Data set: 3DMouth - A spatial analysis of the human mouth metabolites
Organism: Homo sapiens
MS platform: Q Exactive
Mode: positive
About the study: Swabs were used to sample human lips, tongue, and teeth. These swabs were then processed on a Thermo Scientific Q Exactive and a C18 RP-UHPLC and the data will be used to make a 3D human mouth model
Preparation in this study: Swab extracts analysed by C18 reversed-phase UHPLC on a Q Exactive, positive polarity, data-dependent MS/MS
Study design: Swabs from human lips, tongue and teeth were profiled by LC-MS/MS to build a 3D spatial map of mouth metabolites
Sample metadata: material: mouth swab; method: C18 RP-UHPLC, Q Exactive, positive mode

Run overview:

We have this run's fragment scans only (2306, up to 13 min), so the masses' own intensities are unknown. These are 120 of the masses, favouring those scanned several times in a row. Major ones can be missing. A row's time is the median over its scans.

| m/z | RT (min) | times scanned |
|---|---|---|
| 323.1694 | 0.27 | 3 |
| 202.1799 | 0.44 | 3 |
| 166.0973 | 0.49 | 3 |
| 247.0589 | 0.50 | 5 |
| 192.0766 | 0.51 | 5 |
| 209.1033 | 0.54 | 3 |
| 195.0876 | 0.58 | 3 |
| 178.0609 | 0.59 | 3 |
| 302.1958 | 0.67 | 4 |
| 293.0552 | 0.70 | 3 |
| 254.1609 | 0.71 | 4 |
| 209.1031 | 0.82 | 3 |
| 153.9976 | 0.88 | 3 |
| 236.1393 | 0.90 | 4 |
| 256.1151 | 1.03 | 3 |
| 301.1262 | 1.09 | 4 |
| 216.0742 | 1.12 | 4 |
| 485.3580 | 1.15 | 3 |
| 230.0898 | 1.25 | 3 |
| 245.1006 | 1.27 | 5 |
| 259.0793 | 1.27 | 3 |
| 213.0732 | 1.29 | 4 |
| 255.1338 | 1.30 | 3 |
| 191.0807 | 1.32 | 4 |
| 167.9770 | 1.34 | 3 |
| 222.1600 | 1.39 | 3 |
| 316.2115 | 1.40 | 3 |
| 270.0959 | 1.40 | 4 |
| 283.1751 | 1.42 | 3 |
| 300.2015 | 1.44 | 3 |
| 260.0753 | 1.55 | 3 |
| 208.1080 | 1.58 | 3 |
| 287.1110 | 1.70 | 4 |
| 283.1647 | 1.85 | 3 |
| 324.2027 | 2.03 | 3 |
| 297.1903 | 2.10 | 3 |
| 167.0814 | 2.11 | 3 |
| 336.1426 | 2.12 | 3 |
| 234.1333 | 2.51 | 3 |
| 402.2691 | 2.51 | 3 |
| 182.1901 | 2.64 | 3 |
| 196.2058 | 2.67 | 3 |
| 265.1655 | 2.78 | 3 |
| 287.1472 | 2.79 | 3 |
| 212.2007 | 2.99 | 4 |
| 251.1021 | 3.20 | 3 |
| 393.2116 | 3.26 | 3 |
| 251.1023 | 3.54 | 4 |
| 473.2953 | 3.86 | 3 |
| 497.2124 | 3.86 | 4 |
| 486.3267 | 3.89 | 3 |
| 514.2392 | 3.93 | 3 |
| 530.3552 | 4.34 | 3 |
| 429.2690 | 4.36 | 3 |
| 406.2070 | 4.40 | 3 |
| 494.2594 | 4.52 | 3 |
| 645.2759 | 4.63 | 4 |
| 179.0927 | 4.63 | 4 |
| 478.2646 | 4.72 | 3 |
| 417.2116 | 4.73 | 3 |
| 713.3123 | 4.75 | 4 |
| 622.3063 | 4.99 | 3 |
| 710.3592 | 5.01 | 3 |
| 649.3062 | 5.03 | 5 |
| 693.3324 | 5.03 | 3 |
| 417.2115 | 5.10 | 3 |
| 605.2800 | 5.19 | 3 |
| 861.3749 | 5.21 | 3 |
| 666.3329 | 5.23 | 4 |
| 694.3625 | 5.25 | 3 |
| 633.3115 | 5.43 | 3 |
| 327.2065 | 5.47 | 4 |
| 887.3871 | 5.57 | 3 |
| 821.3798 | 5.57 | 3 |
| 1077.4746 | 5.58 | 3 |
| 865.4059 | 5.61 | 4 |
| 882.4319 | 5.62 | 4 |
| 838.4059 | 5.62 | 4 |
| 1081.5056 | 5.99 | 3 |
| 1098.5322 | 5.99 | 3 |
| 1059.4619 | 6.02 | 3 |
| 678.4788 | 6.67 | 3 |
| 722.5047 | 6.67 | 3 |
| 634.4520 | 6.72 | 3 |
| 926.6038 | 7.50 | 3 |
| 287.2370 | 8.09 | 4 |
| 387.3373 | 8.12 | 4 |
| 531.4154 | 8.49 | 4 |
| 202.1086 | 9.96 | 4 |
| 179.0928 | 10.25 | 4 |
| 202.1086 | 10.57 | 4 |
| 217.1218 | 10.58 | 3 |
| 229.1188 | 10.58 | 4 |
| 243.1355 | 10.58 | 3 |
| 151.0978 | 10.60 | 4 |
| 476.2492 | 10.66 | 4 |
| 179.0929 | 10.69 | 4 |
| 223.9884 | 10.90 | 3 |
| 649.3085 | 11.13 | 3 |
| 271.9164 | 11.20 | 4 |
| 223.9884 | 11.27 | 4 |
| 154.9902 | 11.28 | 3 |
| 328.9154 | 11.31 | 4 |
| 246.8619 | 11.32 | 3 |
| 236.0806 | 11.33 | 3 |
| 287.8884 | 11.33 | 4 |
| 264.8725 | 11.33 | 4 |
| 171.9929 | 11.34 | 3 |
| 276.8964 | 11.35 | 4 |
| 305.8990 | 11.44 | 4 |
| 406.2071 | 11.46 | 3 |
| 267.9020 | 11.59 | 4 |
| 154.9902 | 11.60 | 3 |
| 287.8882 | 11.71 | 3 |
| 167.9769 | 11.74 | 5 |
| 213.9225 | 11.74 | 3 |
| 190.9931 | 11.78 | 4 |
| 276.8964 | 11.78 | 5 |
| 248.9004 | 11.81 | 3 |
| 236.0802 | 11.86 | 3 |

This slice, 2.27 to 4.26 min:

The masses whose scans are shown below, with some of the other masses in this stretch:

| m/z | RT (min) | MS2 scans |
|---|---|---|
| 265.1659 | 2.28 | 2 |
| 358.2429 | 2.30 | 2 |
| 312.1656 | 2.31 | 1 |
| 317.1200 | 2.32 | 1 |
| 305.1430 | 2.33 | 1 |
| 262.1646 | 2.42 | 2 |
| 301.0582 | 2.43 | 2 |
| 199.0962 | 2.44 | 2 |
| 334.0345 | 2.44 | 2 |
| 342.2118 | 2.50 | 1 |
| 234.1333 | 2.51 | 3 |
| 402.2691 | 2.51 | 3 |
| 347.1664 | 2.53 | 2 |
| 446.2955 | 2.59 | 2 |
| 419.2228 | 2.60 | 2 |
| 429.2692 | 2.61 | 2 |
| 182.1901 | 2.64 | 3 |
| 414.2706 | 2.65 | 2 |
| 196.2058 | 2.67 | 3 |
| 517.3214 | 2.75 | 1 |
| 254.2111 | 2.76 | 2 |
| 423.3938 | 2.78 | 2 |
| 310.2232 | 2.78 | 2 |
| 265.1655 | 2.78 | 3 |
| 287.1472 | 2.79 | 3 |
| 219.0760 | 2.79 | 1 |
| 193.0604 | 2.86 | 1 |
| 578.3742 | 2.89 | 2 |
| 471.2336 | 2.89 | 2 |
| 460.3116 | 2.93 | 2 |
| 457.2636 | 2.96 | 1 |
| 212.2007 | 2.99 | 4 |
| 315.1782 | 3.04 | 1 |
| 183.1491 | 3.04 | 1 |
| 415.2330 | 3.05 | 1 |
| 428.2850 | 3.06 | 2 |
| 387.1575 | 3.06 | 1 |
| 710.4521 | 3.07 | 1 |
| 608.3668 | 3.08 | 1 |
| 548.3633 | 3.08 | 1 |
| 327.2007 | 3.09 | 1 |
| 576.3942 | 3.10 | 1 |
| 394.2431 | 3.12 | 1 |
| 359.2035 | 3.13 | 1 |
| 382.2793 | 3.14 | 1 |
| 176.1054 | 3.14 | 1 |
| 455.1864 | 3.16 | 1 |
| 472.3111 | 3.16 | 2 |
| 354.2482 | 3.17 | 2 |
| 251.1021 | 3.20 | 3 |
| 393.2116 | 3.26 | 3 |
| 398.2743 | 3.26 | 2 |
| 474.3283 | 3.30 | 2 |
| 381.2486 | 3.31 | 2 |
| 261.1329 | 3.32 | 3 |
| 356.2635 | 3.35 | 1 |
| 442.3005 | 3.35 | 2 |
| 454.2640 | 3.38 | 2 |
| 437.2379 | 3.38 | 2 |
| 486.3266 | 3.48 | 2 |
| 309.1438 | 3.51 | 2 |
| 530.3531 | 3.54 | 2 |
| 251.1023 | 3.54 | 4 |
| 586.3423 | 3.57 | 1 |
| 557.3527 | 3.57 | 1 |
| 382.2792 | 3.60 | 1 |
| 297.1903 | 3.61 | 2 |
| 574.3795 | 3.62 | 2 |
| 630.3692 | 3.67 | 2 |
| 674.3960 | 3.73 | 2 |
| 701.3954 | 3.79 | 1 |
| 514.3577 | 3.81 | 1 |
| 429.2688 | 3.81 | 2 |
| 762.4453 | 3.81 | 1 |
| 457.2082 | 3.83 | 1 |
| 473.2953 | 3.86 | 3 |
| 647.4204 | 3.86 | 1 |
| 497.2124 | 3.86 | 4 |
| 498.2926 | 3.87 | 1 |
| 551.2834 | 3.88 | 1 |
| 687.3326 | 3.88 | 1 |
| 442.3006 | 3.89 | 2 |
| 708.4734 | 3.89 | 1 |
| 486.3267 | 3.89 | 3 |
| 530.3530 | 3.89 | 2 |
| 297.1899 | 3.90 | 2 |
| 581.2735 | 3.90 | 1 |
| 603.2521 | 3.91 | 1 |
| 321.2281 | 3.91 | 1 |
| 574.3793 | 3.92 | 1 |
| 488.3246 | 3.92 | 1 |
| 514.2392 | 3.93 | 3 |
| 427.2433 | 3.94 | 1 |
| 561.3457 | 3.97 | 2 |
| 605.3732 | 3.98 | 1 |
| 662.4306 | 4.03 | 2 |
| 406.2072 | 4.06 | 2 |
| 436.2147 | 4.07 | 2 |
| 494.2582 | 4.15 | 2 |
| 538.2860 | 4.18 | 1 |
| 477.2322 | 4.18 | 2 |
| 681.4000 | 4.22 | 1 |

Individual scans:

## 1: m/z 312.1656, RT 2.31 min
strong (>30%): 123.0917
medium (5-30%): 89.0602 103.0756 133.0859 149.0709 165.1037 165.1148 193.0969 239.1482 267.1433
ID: Ion formula probably C12H26NO8+. Another ion of the same compound would help confirm this. Some main peaks are unassigned, so the spectrum may be mixed.

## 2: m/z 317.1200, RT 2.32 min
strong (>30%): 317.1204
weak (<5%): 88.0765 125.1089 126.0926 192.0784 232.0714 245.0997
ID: Ion formula probably C12H22NaO8+. This scan alone may not settle the call.

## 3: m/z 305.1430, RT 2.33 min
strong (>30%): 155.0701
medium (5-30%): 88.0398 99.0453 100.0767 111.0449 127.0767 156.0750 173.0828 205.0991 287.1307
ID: Fragments with one fitting formula: 111.0449 C6H7O2+, 88.0398 C3H6NO2+. No confident formula. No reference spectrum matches.

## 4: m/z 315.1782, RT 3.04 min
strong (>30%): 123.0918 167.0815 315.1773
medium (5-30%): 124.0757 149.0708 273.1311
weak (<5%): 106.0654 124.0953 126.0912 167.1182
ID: Ion formula probably C14H28NaO6+. Another ion of the same compound would help confirm this.

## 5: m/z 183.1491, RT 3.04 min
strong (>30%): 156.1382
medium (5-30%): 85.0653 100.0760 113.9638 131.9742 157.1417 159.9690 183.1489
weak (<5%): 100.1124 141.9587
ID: Likely formula C10H18N2O ([M+H]+, ion C10H19N2O+).
Assigned peaks: m/z 183.1489 C10H19N2O+ (precursor); m/z 156.1382 C9H18NO+ (loss of HCN); m/z 100.0760 C5H10NO+ (loss of C5H9N); m/z 85.0653 C5H9O+ (loss of C5H10N2)

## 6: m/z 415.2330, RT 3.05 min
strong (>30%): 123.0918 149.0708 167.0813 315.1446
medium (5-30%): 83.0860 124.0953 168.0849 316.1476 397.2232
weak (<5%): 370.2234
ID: Ion formula probably C22H31N4O4+.
Assigned peaks: m/z 397.2232 C22H29N4O3+ (loss of H2O); m/z 315.1446 C16H19N4O3+ (loss of C6H12O); m/z 167.0813 C8H11N2O2+; m/z 149.0708 C8H9N2O+; m/z 123.0918 C7H11N2+; m/z 83.0860 C6H11+

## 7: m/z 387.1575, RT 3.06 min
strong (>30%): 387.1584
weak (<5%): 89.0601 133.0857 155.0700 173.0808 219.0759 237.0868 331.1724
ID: Fragments with one fitting formula: 89.0601 C4H9O2+. Possible markers: 89.0601 (polyethylene glycol unit). Formula candidates: C17H27N2O6S+ 0.16. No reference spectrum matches.

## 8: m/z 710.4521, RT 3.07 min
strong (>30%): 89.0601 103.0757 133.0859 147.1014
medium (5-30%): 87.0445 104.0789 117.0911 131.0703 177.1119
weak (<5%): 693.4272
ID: Tentatively COCCOCCOCCOCCOCCOCCOCCOCCOCCOCCOCCOCCOCCOCCOCCO (C31H64O16, [M+NH4]+).
Assigned peaks: m/z 693.4272 C31H65O16+ (loss of NH3); m/z 177.1119 C8H17O4+; m/z 147.1014 C7H15O3+; m/z 131.0703 C6H11O3+; m/z 117.0911 C6H13O2+; m/z 103.0757 C5H11O2+; m/z 89.0601 C4H9O2+; m/z 87.0445 C4H7O2+
Possible structures for C31H64O16 [M+NH4]+ (probability): 0.62 COCCOCCOCCOCCOCCOCCOCCOCCOCCOCCOCCOCCOCCOCCOCCO; 0.38 other

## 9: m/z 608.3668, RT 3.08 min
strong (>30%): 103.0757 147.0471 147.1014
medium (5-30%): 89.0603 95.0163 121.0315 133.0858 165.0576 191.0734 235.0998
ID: Ion formula probably C26H58NO12S+.
Assigned peaks: m/z 235.0998 C10H19O4S+; m/z 191.0734 C8H15O3S+; m/z 147.1014 C7H15O3+; m/z 147.0471 C6H11O2S+; m/z 121.0315 C4H9O2S+; m/z 103.0757 C5H11O2+; m/z 95.0163 C2H7O2S+; m/z 89.0603 C4H9O2+

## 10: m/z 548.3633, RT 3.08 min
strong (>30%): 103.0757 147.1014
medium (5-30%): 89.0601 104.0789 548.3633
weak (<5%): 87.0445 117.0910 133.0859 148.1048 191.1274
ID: Tentatively COCCOCCOCCOCCOCCOCCOCCOCCOCCOCCOCCOC (C24H50O12, [M+NH4]+). Class: Organooxygen compounds.
Assigned peaks: m/z 548.3633 C24H54NO12+ (precursor); m/z 147.1014 C7H15O3+; m/z 103.0757 C5H11O2+; m/z 89.0601 C4H9O2+
Possible structures for C24H50O12 [M+NH4]+ (probability): 0.56 COCCOCCOCCOCCOCCOCCOCCOCCOCCOCCOCCOC; 0.44 other

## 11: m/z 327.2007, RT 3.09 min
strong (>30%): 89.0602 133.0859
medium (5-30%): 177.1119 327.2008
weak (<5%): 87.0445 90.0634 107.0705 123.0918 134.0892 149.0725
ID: [M+H]+ of C14H30O8, probably heptaethylene glycol, OCCOCCOCCOCCOCCOCCOCCO. Class: Organooxygen compounds.
Assigned peaks: m/z 327.2008 C14H31O8+ (precursor); m/z 177.1119 C8H17O4+ (piece *CCOCCOCCOCCO); m/z 107.0705 C4H11O3+ (piece *OCCOCCO); m/z 89.0602 C4H9O2+ (piece *CCOCCO)
Possible structures for C14H30O8 [M+H]+ (probability): 0.83 heptaethylene glycol, OCCOCCOCCOCCOCCOCCOCCO; 0.17 other

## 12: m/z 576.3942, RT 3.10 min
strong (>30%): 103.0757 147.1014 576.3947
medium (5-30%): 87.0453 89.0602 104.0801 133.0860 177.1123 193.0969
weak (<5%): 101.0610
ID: Likely formula C26H54O12 ([M+NH4]+, ion C26H58NO12+).
Assigned peaks: m/z 576.3947 C26H58NO12+ (precursor); m/z 177.1123 C8H17O4+; m/z 147.1014 C7H15O3+; m/z 103.0757 C5H11O2+; m/z 89.0602 C4H9O2+
Possible structures for C26H54O12 [M+NH4]+ (probability): 0.47 COCCOCCOCCOCCOCCOCCOCCOCCOCCOCCOCCOC(C)C; 0.10 CCCOCCOCCOCCOCCOCCOCCOCCOCCOCCOCCOCCOC; 0.03 CCOCCOCCOCCOCCOCCOCCOCCOCCOCCOCCOCCOCC; 0.40 other

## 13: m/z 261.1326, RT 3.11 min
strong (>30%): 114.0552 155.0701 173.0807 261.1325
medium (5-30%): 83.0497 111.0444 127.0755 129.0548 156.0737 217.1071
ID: Tentatively 1,4,7,10-tetraoxacyclohexadecane-11,16-dione, O=C1CCCCC(=O)OCCOCCOCCO1 (C12H20O6, [M+H]+).
Assigned peaks: m/z 261.1325 C12H21O6+ (precursor); m/z 217.1071 C10H17O5+ (loss of C2H4O); m/z 173.0807 C8H13O4+ (loss of C4H8O2); m/z 129.0548 C6H9O3+ (loss of C6H12O3); m/z 127.0755 C7H11O2+ (loss of C5H10O4); m/z 111.0444 C6H7O2+ (loss of C6H14O4); m/z 83.0497 C5H7O+ (loss of C7H14O5)
Possible structures for C12H20O6 [M+H]+ (probability): 0.54 1,4,7,10-tetraoxacyclohexadecane-11,16-dione, O=C1CCCCC(=O)OCCOCCOCCO1; 0.46 other

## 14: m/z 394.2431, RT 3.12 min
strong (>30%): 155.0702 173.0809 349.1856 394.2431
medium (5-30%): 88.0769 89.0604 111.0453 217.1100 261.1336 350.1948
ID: Ion formula probably C18H36NO8+. This scan alone may not settle the call.
Assigned peaks: m/z 394.2431 C18H36NO8+ (precursor); m/z 349.1856 C16H29O8+ (loss of C2H7N); m/z 261.1336 C12H21O6+ (loss of C6H15NO2); m/z 173.0809 C8H13O4+; m/z 89.0604 C4H9O2+

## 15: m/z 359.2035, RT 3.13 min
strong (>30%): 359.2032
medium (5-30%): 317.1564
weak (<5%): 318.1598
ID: Likely formula C16H32O7 ([M+Na]+, ion C16H32NaO7+). This scan alone may not settle the call.
Assigned peaks: m/z 359.2032 C16H32NaO7+ (precursor); m/z 317.1564 C13H26NaO7+ (loss of C3H6)
Possible structures for C16H32O7 [M+Na]+ (probability): 0.20 C=CCOCCOCCOCCOCCOCCOCCOC; 0.80 other

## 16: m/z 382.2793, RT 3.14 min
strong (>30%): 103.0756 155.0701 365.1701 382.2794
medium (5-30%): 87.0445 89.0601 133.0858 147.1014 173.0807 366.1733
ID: Fragments with one fitting formula: 103.0756 C5H11O2+, 89.0601 C4H9O2+, 87.0445 C4H7O2+. Possible markers: 89.0601 (polyethylene glycol unit). No confident formula. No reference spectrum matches.

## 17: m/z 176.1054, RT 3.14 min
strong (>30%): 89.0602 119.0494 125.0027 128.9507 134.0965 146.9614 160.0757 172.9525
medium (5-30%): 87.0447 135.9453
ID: Fragments with one fitting formula: 134.0965 C9H12N+, 89.0602 C4H9O2+, 87.0447 C4H7O2+. Possible markers: 89.0602 (polyethylene glycol unit). No confident formula. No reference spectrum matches.

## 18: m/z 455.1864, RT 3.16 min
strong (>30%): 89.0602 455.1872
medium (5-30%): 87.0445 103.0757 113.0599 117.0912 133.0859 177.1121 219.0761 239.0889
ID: Tentatively 1,4,7,14,17,20-hexaoxacyclohexacosane-8,13,21,26-tetrone, O=C1CCCCC(=O)OCCOCCOC(=O)CCCCC(=O)OCCOCCO1 (C20H32O10, [M+Na]+). Class: Carboxylic acids and derivatives. Another ion of the same compound would help confirm this.
Assigned peaks: m/z 455.1872 C20H32NaO10+ (precursor); m/z 239.0889 C10H16NaO5+; m/z 177.1121 C8H17O4+; m/z 117.0912 C6H13O2+; m/z 113.0599 C6H9O2+; m/z 103.0757 C5H11O2+; m/z 89.0602 C4H9O2+; m/z 87.0445 C4H7O2+

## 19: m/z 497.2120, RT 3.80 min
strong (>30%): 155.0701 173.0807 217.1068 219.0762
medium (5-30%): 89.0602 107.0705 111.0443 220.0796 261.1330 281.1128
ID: Reads as magnesium adduct ion (MgC17H37N4O9S+).

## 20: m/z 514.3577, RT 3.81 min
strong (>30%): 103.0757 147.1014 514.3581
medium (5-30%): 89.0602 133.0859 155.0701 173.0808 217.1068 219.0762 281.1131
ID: Ion formula probably C24H52NO10+. Another ion of the same compound would help confirm this.
Assigned peaks: m/z 514.3581 C24H52NO10+ (precursor); m/z 217.1068 C10H17O5+; m/z 173.0808 C8H13O4+; m/z 147.1014 C7H15O3+; m/z 103.0757 C5H11O2+; m/z 89.0602 C4H9O2+

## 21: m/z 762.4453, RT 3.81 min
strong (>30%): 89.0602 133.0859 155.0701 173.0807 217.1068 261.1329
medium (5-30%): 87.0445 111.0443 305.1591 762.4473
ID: Fragments with one fitting formula: 111.0443 C6H7O2+, 89.0602 C4H9O2+, 87.0445 C4H7O2+. Possible markers: 89.0602 (polyethylene glycol unit). No confident formula. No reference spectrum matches.

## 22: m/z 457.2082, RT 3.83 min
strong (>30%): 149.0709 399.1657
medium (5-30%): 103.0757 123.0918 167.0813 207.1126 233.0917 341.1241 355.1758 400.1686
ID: Fragments with one fitting formula: 123.0918 C7H11N2+, 103.0757 C5H11O2+. Formula candidates: C23H29N4O6+ 0.39. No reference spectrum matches.

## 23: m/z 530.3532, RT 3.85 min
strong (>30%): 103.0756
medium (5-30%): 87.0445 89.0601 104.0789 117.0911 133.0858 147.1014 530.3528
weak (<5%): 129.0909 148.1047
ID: Tentatively C=CCOCCOCCOCCOCCOCCOCCOCCOCCOCCOCCOC (C24H48O11, [M+NH4]+). Class: Organooxygen compounds.
Assigned peaks: m/z 530.3528 C24H52NO11+ (precursor); m/z 147.1014 C7H15O3+; m/z 117.0911 C6H13O2+; m/z 103.0756 C5H11O2+; m/z 89.0601 C4H9O2+; m/z 87.0445 C4H7O2+
Possible structures for C24H48O11 [M+NH4]+ (probability): 0.55 C=CCOCCOCCOCCOCCOCCOCCOCCOCCOCCOCCOC; 0.03 C=COCCCOCCOCCOCCOCCOCCOCCOCCOCCOCCOC; 0.42 other

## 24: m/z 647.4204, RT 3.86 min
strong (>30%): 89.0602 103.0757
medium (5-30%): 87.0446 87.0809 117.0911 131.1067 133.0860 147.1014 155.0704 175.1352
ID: Ion formula probably C30H63O14+.
Assigned peaks: m/z 147.1014 C7H15O3+; m/z 131.1067 C7H15O2+; m/z 117.0911 C6H13O2+; m/z 103.0757 C5H11O2+; m/z 89.0602 C4H9O2+; m/z 87.0809 C5H11O+; m/z 87.0446 C4H7O2+
Possible structures for C30H62O14 [M+H]+ (probability): 0.08 CCCOCCOCCOCCOCCOCCOCCOCCOCCOCCOCCOCCOCCOCCOC; 0.04 COCCOCCOCCOCCOCCOCCOCCOCCOCCOCCOCCOCCOCCOC(C)C (in silico); 0.88 other

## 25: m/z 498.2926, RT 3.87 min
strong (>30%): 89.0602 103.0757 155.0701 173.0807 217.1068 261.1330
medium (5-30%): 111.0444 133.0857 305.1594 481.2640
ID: Likely formula C22H40O11 ([M+NH4]+, ion C22H44NO11+). Class: Carboxylic acids and derivatives.
Assigned peaks: m/z 481.2640 C22H41O11+ (loss of NH3); m/z 305.1594 C14H25O7+ (loss of C8H19NO4); m/z 261.1330 C12H21O6+; m/z 217.1068 C10H17O5+; m/z 173.0807 C8H13O4+; m/z 111.0444 C6H7O2+; m/z 103.0757 C5H11O2+; m/z 89.0602 C4H9O2+

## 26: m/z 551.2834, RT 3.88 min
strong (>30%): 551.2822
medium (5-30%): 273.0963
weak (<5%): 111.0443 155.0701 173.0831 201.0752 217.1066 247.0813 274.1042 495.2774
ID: Appears at about the same time as scan 23, and together they fit one molecule, C24H48O11, as [M+NH4]+ there and [M+K]+ here. So this ion is probably C24H48KO11+.
Assigned peaks: m/z 551.2822 C24H48KO11+ (precursor); m/z 274.1042 C12H18O7+•; m/z 273.0963 C12H17O7+; m/z 247.0813 C10H15O7+; m/z 217.1066 C10H17O5+; m/z 201.0752 C9H13O5+; m/z 111.0443 C6H7O2+

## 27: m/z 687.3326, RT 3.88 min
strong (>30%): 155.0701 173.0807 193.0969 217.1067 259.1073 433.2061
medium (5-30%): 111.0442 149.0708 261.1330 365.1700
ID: Ion formula probably C32H51N2O14+.
Assigned peaks: m/z 433.2061 C20H33O10+; m/z 365.1700 C18H25N2O6+; m/z 261.1330 C12H21O6+; m/z 259.1073 C14H15N2O3+; m/z 217.1067 C10H17O5+; m/z 193.0969 C10H13N2O2+; m/z 173.0807 C8H13O4+; m/z 149.0708 C8H9N2O+; m/z 111.0442 C6H7O2+

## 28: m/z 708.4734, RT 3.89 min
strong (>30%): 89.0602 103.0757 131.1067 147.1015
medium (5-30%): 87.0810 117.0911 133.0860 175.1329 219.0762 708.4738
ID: Likely formula C32H66O15 ([M+NH4]+, ion C32H70NO15+). Class: Organooxygen compounds.
Assigned peaks: m/z 708.4738 C32H70NO15+ (precursor); m/z 175.1329 C9H19O3+; m/z 147.1015 C7H15O3+; m/z 131.1067 C7H15O2+; m/z 117.0911 C6H13O2+; m/z 103.0757 C5H11O2+; m/z 89.0602 C4H9O2+; m/z 87.0810 C5H11O+

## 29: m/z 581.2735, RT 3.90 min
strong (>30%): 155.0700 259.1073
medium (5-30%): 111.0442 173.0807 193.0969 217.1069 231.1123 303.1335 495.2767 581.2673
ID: Fragments with one fitting formula: 111.0442 C6H7O2+. No confident formula. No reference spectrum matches.

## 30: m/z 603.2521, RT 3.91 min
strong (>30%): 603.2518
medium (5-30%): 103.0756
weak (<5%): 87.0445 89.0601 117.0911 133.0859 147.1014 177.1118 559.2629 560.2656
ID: Losses from the precursor: CO2 to 559.2629. Fragments with one fitting formula: 103.0756 C5H11O2+, 89.0601 C4H9O2+, 87.0445 C4H7O2+. Possible markers: 89.0601 (polyethylene glycol unit). Formula candidates: C24H43O17+ 0.30. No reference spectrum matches.

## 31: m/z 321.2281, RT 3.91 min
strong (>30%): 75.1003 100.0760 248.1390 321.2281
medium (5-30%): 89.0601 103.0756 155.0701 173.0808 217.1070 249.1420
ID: Fragments with one fitting formula: 103.0756 C5H11O2+, 100.0760 C5H10NO+, 89.0601 C4H9O2+. Possible markers: 89.0601 (polyethylene glycol unit). No confident formula. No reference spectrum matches.

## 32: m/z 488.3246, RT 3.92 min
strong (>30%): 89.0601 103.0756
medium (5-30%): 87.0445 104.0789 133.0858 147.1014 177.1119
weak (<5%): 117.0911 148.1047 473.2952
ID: Likely formula C22H44O10 ([M+NH4]+, ion C22H48NO10+). What was isolated is the M+2 isotope of that ion.

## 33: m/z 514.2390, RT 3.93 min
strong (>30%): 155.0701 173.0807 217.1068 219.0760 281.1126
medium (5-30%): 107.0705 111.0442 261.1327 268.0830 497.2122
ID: Ion formula probably C23H36N3O10+.
Assigned peaks: m/z 497.2122 C23H33N2O10+ (loss of NH3); m/z 281.1126 C13H17N2O5+; m/z 268.0830 C12H14NO6+; m/z 219.0760 C11H11N2O3+; m/z 217.1068 C10H17O5+; m/z 173.0807 C8H13O4+; m/z 111.0442 C6H7O2+; m/z 107.0705 C4H11O3+

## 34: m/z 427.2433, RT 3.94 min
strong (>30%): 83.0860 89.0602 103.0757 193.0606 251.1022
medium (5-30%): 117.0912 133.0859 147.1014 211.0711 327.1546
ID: Ion formula probably C21H35N2O7+.
Assigned peaks: m/z 327.1546 C15H23N2O6+ (loss of C6H12O); m/z 251.1022 C12H15N2O4+ (loss of C9H20O3); m/z 211.0711 C9H11N2O4+; m/z 193.0606 C9H9N2O3+; m/z 147.1014 C7H15O3+; m/z 117.0912 C6H13O2+; m/z 103.0757 C5H11O2+; m/z 89.0602 C4H9O2+; m/z 83.0860 C6H11+

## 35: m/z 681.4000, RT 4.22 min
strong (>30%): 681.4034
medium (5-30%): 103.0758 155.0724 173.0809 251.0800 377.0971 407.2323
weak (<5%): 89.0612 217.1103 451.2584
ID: Ion formula probably C31H62NaO14+. Another ion of the same compound would help confirm this.

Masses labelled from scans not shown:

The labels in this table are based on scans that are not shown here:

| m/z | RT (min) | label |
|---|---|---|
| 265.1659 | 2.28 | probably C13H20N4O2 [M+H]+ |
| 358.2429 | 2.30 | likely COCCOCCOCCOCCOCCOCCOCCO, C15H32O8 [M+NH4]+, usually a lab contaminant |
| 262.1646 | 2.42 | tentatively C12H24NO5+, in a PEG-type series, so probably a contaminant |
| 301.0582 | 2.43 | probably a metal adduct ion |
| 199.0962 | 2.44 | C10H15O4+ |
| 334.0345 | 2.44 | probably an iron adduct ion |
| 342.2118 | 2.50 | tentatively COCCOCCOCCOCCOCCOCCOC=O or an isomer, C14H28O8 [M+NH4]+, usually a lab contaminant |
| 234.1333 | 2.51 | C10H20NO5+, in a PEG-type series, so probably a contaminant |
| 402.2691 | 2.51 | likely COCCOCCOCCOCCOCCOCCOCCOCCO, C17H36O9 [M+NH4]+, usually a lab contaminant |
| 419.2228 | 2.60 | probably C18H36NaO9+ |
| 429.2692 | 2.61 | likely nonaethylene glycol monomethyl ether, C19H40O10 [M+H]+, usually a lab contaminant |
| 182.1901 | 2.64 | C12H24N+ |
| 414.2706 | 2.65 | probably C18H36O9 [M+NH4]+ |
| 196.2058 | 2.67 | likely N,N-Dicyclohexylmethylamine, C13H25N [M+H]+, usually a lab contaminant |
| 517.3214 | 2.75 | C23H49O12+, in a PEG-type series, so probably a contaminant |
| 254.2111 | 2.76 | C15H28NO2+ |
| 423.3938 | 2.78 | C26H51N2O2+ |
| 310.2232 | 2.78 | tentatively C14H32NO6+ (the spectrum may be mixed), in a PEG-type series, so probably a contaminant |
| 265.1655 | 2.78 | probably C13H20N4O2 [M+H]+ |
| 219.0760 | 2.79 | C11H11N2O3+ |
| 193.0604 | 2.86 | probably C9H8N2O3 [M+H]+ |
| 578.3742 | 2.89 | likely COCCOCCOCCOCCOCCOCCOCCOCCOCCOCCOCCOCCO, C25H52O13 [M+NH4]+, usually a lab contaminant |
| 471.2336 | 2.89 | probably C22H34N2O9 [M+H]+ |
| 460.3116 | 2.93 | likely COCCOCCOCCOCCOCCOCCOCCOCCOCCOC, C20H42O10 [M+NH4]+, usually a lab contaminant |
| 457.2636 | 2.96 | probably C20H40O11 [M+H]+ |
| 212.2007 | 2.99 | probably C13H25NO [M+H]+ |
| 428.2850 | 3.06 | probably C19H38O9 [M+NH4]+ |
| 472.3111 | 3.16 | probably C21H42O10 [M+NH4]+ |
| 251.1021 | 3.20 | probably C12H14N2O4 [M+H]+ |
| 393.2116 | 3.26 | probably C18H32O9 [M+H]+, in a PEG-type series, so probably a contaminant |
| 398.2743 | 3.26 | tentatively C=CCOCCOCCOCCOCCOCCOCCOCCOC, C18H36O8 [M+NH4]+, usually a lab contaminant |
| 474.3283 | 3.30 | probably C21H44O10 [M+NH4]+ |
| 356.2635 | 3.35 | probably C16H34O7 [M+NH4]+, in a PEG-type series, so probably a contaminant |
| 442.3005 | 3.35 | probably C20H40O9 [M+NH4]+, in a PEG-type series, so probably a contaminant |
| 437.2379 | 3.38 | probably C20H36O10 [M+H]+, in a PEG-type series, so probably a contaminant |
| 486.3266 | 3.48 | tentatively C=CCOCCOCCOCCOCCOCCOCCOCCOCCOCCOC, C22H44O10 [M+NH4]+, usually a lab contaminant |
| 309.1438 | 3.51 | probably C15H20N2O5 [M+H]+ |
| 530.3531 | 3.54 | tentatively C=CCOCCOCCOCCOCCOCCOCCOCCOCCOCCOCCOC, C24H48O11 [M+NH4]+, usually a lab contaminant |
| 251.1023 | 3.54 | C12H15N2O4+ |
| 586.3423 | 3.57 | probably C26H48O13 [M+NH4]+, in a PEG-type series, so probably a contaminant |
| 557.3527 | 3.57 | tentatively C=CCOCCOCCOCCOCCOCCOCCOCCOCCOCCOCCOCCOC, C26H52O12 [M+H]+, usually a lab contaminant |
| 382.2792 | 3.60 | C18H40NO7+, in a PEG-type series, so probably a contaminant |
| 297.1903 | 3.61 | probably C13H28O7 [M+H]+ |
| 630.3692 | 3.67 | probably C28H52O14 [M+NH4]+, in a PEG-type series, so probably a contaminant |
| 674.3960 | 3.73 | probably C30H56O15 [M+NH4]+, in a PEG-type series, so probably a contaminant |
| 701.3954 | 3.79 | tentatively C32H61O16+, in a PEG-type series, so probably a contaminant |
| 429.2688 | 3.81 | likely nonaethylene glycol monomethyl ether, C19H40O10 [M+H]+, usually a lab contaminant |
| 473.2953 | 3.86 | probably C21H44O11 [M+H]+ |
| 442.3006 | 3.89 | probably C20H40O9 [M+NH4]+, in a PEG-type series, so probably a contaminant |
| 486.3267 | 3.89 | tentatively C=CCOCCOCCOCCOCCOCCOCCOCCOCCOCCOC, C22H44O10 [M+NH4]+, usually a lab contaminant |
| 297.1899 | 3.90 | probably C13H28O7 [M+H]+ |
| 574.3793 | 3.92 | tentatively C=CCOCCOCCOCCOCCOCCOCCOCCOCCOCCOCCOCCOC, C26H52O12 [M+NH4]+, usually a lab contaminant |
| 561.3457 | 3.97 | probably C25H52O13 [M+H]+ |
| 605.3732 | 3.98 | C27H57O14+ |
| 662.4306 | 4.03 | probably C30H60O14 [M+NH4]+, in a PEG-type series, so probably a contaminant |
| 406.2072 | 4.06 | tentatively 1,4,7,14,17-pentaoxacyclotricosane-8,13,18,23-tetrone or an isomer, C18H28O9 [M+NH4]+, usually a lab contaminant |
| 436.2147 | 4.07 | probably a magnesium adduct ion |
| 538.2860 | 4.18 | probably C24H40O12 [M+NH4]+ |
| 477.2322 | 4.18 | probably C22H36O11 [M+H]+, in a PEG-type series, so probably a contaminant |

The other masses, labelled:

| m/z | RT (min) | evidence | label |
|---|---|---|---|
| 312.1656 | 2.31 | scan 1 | tentatively C12H26NO8+ (the spectrum may be mixed) |
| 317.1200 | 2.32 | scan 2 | tentatively C12H22NaO8+ |
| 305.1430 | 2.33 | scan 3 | no label |
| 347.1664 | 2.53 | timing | probably [M+Na]+ of the molecule that gives 342.2118 (tentatively COCCOCCOCCOCCOCCOCCOC=O or an isomer), usually a lab contaminant |
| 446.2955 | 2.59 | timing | probably [M+NH4]+ of the molecule that gives 429.2692 (likely nonaethylene glycol monomethyl ether), usually a lab contaminant |
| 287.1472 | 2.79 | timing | probably [M+Na]+ of the molecule that gives 265.1655 (C13H20N4O2) |
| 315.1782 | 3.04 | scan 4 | tentatively C14H28NaO6+ |
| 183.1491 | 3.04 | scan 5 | probably C10H18N2O [M+H]+ |
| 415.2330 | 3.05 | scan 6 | tentatively C22H31N4O4+ |
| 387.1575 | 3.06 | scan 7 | no label |
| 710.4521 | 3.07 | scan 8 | tentatively COCCOCCOCCOCCOCCOCCOCCOCCOCCOCCOCCOCCOCCOCCOCCO, C31H64O16 [M+NH4]+, usually a lab contaminant |
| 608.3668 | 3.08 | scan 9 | tentatively C26H58NO12S+ |
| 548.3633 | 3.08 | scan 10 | tentatively COCCOCCOCCOCCOCCOCCOCCOCCOCCOCCOCCOC, C24H50O12 [M+NH4]+, usually a lab contaminant |
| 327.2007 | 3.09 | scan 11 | likely heptaethylene glycol, C14H30O8 [M+H]+, usually a lab contaminant |
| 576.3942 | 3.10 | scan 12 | probably C26H54O12 [M+NH4]+ |
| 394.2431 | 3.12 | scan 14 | tentatively C18H36NO8+, in a PEG-type series, so probably a contaminant |
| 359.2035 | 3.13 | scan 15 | probably C16H32O7 [M+Na]+ |
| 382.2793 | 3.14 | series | probably a PEG-type polymer or detergent, one of a series with steps of C2H4O |
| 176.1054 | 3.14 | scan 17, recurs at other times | no label (perhaps background, or a peak's tail) |
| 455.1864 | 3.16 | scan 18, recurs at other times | tentatively 1,4,7,14,17,20-hexaoxacyclohexacosane-8,13,21,26-tetrone, C20H32O10 [M+Na]+, usually a lab contaminant (perhaps background, or a peak's tail) |
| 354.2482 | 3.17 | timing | probably [M+NH4]+ of the molecule that gives 359.2035 (C16H32O7) |
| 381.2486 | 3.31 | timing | probably [M+H]+ of the molecule that gives 398.2743 (tentatively C=CCOCCOCCOCCOCCOCCOCCOCCOC), usually a lab contaminant |
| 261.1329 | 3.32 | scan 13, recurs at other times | tentatively 1,4,7,10-tetraoxacyclohexadecane-11,16-dione, C12H20O6 [M+H]+, usually a lab contaminant (perhaps background, or a peak's tail) |
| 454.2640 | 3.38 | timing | probably [M+NH4]+ of the molecule that gives 437.2379 (C20H36O10), in a PEG-type series, so probably a contaminant |
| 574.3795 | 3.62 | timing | probably [M+NH4]+ of the molecule that gives 557.3527 (tentatively C=CCOCCOCCOCCOCCOCCOCCOCCOCCOCCOCCOCCOC), usually a lab contaminant |
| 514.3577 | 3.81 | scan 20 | tentatively C24H52NO10+, in a PEG-type series, so probably a contaminant |
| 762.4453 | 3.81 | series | probably a PEG-type polymer or detergent, one of a series with steps of C2H4O |
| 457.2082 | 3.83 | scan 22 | no label |
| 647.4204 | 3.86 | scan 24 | tentatively C30H63O14+ |
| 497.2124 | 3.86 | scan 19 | probably a magnesium adduct ion |
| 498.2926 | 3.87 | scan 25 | probably C22H40O11 [M+NH4]+ |
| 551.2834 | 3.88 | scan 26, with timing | probably [M+K]+ of the molecule that gives 530.3530 (tentatively C=CCOCCOCCOCCOCCOCCOCCOCCOCCOCCOCCOC), usually a lab contaminant |
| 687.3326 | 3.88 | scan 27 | tentatively C32H51N2O14+ |
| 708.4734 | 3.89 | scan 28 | probably C32H66O15 [M+NH4]+, in a PEG-type series, so probably a contaminant |
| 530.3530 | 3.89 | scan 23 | tentatively C=CCOCCOCCOCCOCCOCCOCCOCCOCCOCCOCCOC, C24H48O11 [M+NH4]+, usually a lab contaminant |
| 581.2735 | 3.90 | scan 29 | no label |
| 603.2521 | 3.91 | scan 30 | no label |
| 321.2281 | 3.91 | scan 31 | no label |
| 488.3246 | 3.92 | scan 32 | perhaps an isotope peak of C22H48NO10+ |
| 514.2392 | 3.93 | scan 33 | tentatively C23H36N3O10+ |
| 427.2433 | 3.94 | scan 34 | tentatively C21H35N2O7+ |
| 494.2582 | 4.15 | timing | probably [M+NH4]+ of the molecule that gives 477.2322 (C22H36O11), in a PEG-type series, so probably a contaminant |
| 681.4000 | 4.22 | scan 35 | tentatively C31H62NaO14+ |

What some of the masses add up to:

- At 2.50 min, 2 masses probably come from one molecule, tentatively COCCOCCOCCOCCOCCOCCOC=O or an isomer (C14H28O8), usually a lab contaminant: 342.2118 [M+NH4]+ and 347.1664 [M+Na]+.
- At 2.61 min, 2 masses probably come from one molecule, likely nonaethylene glycol monomethyl ether (C19H40O10), usually a lab contaminant: 429.2692 [M+H]+ and 446.2955 [M+NH4]+.
- At 2.78 min, 2 masses probably come from one molecule, C13H20N4O2: 265.1655 [M+H]+ and 287.1472 [M+Na]+.
- At 3.13 min, 2 masses probably come from one molecule, C16H32O7: 359.2035 [M+Na]+ and 354.2482 [M+NH4]+.
- At 3.26 min, 2 masses probably come from one molecule, tentatively C=CCOCCOCCOCCOCCOCCOCCOCCOC (C18H36O8), usually a lab contaminant: 398.2743 [M+NH4]+ and 381.2486 [M+H]+.
- At 3.38 min, 2 masses probably come from one molecule, C20H36O10, in a PEG-type series, so probably a contaminant: 437.2379 [M+H]+ and 454.2640 [M+NH4]+.
- At 3.57 min, 2 masses probably come from one molecule, tentatively C=CCOCCOCCOCCOCCOCCOCCOCCOCCOCCOCCOCCOC (C26H52O12), usually a lab contaminant: 557.3527 [M+H]+ and 574.3795 [M+NH4]+.
- At 3.89 min, 2 masses probably come from one molecule, tentatively C=CCOCCOCCOCCOCCOCCOCCOCCOCCOCCOCCOC (C24H48O11), usually a lab contaminant: 530.3530 [M+NH4]+ and 551.2834 [M+K]+.
- At 4.18 min, 2 masses probably come from one molecule, C22H36O11, in a PEG-type series, so probably a contaminant: 477.2322 [M+H]+ and 494.2582 [M+NH4]+.